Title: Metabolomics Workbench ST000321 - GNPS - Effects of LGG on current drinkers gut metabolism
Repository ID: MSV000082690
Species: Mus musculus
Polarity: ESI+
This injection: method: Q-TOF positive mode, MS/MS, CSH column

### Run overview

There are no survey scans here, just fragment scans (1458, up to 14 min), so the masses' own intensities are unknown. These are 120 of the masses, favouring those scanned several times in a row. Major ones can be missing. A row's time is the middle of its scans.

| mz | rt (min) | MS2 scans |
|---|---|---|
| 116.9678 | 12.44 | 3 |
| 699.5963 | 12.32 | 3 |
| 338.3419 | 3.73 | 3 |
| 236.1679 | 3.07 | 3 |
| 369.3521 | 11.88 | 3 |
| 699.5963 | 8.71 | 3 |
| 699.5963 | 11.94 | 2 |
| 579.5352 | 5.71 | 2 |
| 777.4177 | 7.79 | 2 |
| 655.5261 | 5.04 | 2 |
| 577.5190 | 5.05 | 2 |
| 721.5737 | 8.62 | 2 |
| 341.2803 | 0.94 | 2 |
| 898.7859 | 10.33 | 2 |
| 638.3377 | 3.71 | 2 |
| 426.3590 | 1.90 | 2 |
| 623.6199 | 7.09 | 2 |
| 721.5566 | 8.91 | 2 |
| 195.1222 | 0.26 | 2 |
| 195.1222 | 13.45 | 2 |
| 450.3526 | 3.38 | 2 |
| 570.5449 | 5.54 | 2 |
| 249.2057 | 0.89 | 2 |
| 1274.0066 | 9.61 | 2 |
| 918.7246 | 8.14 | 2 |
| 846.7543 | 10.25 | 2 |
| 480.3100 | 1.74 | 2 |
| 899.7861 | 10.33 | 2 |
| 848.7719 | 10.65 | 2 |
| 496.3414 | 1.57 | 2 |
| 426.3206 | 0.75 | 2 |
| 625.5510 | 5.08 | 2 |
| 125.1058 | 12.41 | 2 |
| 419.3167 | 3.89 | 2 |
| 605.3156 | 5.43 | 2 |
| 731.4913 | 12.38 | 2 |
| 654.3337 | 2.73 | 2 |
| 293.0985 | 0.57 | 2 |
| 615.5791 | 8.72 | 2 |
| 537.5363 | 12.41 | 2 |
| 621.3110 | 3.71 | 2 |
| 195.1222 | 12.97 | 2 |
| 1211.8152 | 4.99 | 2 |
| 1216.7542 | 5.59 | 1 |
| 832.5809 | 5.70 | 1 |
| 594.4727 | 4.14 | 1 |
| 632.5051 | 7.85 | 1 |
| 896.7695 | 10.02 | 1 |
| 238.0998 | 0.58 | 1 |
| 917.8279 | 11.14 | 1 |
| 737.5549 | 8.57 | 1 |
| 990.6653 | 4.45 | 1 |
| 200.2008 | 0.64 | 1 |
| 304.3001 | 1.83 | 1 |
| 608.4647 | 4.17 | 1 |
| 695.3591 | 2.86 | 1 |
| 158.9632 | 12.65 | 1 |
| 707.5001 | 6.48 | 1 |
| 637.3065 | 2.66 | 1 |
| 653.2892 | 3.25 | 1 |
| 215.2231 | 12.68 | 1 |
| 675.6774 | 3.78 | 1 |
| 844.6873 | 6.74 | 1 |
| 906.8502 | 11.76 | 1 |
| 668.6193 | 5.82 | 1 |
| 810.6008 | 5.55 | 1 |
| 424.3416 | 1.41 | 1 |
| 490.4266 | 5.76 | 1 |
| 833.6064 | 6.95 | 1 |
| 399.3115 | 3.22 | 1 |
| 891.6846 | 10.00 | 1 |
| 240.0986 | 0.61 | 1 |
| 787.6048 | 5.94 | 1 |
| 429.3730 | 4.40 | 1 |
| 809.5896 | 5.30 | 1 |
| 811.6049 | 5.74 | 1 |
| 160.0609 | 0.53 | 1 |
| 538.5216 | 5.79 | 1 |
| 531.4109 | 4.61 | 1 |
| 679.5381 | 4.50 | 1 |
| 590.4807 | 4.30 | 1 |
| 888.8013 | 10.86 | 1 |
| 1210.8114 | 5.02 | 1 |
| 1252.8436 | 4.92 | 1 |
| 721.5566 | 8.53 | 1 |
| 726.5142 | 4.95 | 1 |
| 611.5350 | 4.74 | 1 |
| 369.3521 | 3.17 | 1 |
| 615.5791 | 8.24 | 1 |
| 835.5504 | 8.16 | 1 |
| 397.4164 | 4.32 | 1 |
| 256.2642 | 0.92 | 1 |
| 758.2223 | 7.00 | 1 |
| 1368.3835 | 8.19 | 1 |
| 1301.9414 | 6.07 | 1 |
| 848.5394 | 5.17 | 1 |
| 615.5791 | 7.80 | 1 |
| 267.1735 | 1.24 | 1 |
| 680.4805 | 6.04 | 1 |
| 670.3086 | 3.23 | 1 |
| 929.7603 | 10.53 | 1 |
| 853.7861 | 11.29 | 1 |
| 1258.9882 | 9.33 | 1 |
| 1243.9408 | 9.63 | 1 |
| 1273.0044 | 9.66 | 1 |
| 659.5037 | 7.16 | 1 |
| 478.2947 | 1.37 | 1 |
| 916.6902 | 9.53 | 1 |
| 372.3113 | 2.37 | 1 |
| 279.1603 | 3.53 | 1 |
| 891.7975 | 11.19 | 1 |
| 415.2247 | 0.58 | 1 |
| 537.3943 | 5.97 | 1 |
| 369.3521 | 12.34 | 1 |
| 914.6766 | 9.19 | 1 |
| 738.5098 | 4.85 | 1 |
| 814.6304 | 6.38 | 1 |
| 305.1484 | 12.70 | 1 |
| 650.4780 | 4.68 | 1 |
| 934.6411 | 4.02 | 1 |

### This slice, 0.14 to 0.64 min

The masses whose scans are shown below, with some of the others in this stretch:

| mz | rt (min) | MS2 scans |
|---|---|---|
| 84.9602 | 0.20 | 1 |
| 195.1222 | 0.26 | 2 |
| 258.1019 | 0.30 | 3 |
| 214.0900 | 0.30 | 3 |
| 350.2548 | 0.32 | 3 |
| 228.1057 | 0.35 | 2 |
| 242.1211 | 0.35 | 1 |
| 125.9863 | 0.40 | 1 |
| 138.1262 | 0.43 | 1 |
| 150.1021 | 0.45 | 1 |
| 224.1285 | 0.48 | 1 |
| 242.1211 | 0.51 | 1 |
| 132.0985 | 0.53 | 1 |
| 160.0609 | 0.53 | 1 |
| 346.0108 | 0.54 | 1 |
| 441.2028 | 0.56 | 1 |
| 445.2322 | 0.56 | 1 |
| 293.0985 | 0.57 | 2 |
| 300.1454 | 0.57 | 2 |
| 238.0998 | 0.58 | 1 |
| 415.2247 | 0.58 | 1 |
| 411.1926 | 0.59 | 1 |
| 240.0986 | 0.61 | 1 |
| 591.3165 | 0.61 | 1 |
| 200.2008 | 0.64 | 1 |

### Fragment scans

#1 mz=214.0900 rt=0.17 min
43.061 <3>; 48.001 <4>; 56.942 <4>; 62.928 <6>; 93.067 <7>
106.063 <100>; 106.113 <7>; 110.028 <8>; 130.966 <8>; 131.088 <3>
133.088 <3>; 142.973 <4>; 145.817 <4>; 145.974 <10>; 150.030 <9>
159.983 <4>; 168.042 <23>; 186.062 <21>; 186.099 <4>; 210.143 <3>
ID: Composition C10H16NO2S+; not identified further. A better scan would help confirm this. Much of the strong signal is not assigned to this ion.

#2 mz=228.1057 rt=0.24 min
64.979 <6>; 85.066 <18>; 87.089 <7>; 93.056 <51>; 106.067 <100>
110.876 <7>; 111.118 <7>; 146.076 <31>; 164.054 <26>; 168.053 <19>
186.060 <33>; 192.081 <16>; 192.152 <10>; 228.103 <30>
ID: Composition C11H18NO2S+; not identified further. A better scan would help confirm this.

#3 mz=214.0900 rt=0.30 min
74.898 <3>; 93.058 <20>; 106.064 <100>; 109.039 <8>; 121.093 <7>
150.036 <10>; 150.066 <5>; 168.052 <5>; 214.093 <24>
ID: Ion C10H16NO2S+, likely [M+H]+ of C10H15NO2S; structure open. A better scan would help confirm this. Estimated probability 0.87.
Assigned peaks: 106.064: C7H8N+; 93.058: C6H7N+•

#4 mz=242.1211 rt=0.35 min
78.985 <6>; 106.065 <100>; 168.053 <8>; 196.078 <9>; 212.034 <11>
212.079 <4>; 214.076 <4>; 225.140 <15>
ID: Ion C12H20NO2S+, likely [M+H]+ of C12H19NO2S; structure open. A better scan would help confirm this. Estimated probability 0.90.
Assigned peaks: 106.065: C7H8N+; 78.985: CH3O2S+

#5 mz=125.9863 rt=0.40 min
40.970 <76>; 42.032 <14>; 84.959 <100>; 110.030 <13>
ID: Likely inorganic or metal-containing ion. Estimated probability 0.65.

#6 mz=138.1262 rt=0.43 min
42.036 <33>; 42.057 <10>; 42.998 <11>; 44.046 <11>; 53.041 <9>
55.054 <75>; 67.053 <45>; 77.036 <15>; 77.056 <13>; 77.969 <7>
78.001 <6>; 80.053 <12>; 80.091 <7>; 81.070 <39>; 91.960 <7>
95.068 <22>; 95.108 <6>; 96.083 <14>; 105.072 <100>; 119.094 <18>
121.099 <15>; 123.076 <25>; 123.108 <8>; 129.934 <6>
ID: Neutral losses: NH3 to 121.099. Low-mass fragments fit 55.054 C4H7+.

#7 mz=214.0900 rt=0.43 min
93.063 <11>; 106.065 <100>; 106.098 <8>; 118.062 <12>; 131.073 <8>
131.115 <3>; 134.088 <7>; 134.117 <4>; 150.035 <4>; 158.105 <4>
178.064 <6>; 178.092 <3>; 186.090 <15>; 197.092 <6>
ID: Best ion formula, uncertain: C10H16NO2S+. Estimated probability 0.65.
Assigned peaks: 106.065: C7H8N+

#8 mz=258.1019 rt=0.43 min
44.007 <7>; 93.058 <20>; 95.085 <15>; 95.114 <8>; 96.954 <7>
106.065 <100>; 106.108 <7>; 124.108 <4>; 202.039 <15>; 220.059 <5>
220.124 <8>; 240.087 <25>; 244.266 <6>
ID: Neutral losses: C4H8 to 202.039. Low-mass fragments fit 106.065 C7H8N+.

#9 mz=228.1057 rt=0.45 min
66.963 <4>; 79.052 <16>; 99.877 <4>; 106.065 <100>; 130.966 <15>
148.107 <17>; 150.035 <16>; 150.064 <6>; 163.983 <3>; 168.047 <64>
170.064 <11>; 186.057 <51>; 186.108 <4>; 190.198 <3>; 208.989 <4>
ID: Ion C11H18NO2S+, likely [M+H]+ of C11H17NO2S; structure open. A better scan would help confirm this. Estimated probability 0.87.
Assigned peaks: 170.064: C8H12NOS+ (C3H6O lost); 168.047: C8H10NOS+ (C3H8O lost); 106.065: C7H8N+

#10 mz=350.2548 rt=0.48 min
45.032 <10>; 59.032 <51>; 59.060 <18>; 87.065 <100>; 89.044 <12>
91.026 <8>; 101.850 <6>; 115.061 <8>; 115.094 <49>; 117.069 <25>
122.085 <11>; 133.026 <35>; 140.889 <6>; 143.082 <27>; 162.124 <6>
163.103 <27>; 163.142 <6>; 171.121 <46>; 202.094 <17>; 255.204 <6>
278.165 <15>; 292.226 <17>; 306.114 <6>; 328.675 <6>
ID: Low-mass fragments fit 143.082 C6H11N2O2+, 117.069 C9H9+, 59.060 C2H7N2+.

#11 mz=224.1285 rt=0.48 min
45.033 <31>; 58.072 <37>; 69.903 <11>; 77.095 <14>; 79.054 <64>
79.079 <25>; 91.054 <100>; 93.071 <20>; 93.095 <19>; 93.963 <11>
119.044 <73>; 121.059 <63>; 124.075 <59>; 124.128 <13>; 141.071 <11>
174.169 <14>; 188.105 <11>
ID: Composition C12H18NO3+; not identified further.

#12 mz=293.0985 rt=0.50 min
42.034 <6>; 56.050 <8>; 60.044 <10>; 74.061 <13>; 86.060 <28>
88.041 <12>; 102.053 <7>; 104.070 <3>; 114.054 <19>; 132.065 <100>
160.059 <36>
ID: C10H16N2O8, seen as [M+H]+. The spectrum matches EDTA, OC(=O)CN(CCN(CC(=O)O)CC(=O)O)CC(=O)O (MSI level 2).
Assigned peaks: 132.065: C5H10NO3+; 114.054: C5H8NO2+; 104.070: C4H10NO2+; 86.060: C4H8NO+; 74.061: C3H8NO+; 60.044: C2H6NO+; 56.050: C3H6N+

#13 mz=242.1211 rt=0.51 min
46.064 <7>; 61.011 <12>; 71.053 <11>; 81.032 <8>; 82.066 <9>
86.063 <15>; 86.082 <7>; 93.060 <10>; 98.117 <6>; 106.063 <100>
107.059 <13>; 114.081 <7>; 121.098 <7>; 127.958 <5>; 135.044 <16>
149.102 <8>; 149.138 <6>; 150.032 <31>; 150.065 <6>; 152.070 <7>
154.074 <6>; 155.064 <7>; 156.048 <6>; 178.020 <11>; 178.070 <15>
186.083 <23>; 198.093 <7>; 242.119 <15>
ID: Composition C12H20NO2S+; not identified further. A better scan would help confirm this. Much of the strong signal is not assigned to this ion.

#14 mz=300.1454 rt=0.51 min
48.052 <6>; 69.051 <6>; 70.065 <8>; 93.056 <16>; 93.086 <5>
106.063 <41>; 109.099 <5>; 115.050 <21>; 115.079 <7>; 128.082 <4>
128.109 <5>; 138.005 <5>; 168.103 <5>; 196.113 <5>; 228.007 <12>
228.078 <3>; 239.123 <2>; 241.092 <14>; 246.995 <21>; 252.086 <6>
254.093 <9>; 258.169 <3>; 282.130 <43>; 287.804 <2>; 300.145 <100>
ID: Neutral losses: C5H8O4 to 168.103. Low-mass fragments fit 115.050 C4H7N2O2+, 70.065 C4H8N+. Possible markers: 70.065 (proline immonium).

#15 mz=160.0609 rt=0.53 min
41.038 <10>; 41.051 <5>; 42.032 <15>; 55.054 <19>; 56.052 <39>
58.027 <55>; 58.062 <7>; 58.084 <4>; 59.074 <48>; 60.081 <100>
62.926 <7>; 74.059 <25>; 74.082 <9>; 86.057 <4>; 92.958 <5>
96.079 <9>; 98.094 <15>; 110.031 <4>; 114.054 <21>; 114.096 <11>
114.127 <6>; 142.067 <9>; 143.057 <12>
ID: Best ion formula, uncertain: C6H10NO4+.

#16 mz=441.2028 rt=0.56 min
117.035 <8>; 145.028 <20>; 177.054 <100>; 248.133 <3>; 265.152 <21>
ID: C24H28N2O6, [M+H]+: Diferuloyl putrescine or an isomer (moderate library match). N(CCCCNC(=O)C=Cc1ccc(O)c(OC)c1)C(=O)C=Cc1ccc(O)c(OC)c1.
Assigned peaks: 177.054: C10H9O3+; 145.028: C9H5O2+

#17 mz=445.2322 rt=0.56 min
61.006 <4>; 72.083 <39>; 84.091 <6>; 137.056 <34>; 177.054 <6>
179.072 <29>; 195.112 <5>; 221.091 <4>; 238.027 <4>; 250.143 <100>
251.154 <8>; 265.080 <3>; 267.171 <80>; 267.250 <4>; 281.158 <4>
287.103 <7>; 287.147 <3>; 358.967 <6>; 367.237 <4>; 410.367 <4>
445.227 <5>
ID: Tentatively JBIR-94, COc1cc(CCC(=O)NCCCCNC(=O)CCc2ccc(O)c(OC)c2)ccc1O (C24H32N2O6, [M+H]+). Estimated probability 0.66.
Chance of each structure for C24H32N2O6 [M+H]+: JBIR-94, COc1cc(CCC(=O)NCCCCNC(=O)CCc2ccc(O)c(OC)c2)ccc1O, p=0.66; not listed, p=0.34
Assigned peaks: 445.227: C24H33N2O6+ (precursor); 367.237: C23H31N2O2+ (CH2O4 lost); 287.103: C15H15N2O4+; 251.154: C17H19N2+; 250.143: C14H20NO3+; 195.112: C10H15N2O2+; 179.072: C13H9N+•; 177.054: C10H9O3+; 137.056: C3H9N2O4+

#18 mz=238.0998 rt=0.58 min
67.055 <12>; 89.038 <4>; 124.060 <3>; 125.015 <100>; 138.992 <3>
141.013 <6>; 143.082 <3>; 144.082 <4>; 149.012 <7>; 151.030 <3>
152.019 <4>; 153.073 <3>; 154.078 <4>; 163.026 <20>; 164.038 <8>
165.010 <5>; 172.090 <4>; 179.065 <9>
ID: Best ion formula, uncertain: C13H17ClNO+. This spectrum alone may not be enough to confirm it. Estimated probability 0.72.
Assigned peaks: 165.010: C9H6ClO+ (C4H11N lost); 125.015: C7H6Cl+; 89.038: C7H5+

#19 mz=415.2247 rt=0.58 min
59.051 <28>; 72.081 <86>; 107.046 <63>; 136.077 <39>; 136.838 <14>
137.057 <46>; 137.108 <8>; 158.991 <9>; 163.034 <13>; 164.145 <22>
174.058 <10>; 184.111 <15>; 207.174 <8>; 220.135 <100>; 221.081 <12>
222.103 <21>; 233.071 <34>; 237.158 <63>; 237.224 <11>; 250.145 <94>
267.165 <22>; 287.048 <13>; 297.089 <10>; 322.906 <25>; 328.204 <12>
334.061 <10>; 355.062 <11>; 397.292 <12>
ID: Low-mass fragments fit 137.108 C8H13N2+, 72.081 C4H10N+.

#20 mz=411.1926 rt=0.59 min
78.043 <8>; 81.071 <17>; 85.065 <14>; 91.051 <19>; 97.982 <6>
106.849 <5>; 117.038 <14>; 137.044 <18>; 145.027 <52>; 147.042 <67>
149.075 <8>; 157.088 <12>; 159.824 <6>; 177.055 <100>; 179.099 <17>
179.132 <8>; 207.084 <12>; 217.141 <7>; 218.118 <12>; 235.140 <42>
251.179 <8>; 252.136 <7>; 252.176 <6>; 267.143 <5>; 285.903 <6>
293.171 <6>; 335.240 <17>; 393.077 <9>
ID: Best ion formula, uncertain: C23H27N2O5+.

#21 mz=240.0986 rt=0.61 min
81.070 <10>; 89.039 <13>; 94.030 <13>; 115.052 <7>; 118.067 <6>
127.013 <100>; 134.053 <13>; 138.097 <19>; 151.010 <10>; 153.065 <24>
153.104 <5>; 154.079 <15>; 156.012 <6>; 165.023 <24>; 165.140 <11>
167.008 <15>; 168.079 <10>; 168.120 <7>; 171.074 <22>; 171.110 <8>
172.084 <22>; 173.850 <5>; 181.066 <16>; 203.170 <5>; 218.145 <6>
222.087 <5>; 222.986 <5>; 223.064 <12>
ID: Best ion formula, uncertain: C10H14N3O4+. Estimated probability 0.55.
Assigned peaks: 222.087: C10H12N3O3+ (H2O lost); 153.065: C7H9N2O2+ (C3H5NO2 lost); 127.013: C4H3N2O3+; 89.039: C7H5+; 81.070: C6H9+

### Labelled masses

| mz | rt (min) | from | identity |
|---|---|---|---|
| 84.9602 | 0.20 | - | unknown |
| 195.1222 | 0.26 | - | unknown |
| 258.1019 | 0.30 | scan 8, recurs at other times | unknown (perhaps background, or a peak's tail) |
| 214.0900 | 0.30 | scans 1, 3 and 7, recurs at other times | probably C10H15NO2S [M+H]+ (perhaps background, or a peak's tail) |
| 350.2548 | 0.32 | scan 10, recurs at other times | unknown (perhaps background, or a peak's tail) |
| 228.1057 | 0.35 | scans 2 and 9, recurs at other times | probably C11H17NO2S [M+H]+ (perhaps background, or a peak's tail) |
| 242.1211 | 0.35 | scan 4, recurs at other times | probably C12H19NO2S [M+H]+ (perhaps background, or a peak's tail) |
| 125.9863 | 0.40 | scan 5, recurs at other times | probably an inorganic or metal-containing ion (perhaps background, or a peak's tail) |
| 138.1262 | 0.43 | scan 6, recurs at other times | unknown (perhaps background, or a peak's tail) |
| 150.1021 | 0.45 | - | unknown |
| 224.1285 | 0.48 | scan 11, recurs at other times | probably C12H18NO3+ (perhaps background, or a peak's tail) |
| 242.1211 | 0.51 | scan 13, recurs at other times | probably C12H20NO2S+ (the spectrum may be mixed) (perhaps background, or a peak's tail) |
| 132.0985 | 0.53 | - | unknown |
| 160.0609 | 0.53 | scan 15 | tentatively C6H10NO4+ |
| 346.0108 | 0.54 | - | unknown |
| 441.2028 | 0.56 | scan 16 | tentatively Diferuloyl putrescine or an isomer, C24H28N2O6 [M+H]+ |
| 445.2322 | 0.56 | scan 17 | tentatively JBIR-94, C24H32N2O6 [M+H]+ |
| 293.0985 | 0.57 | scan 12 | putatively EDTA, C10H16N2O8 [M+H]+, usually a lab contaminant |
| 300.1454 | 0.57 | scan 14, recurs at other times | unknown (perhaps background, or a peak's tail) |
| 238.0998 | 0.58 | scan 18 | tentatively C13H17ClNO+ |
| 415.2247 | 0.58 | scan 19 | unknown |
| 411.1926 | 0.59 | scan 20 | tentatively C23H27N2O5+ |
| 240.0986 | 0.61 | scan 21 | tentatively C10H14N3O4+ |
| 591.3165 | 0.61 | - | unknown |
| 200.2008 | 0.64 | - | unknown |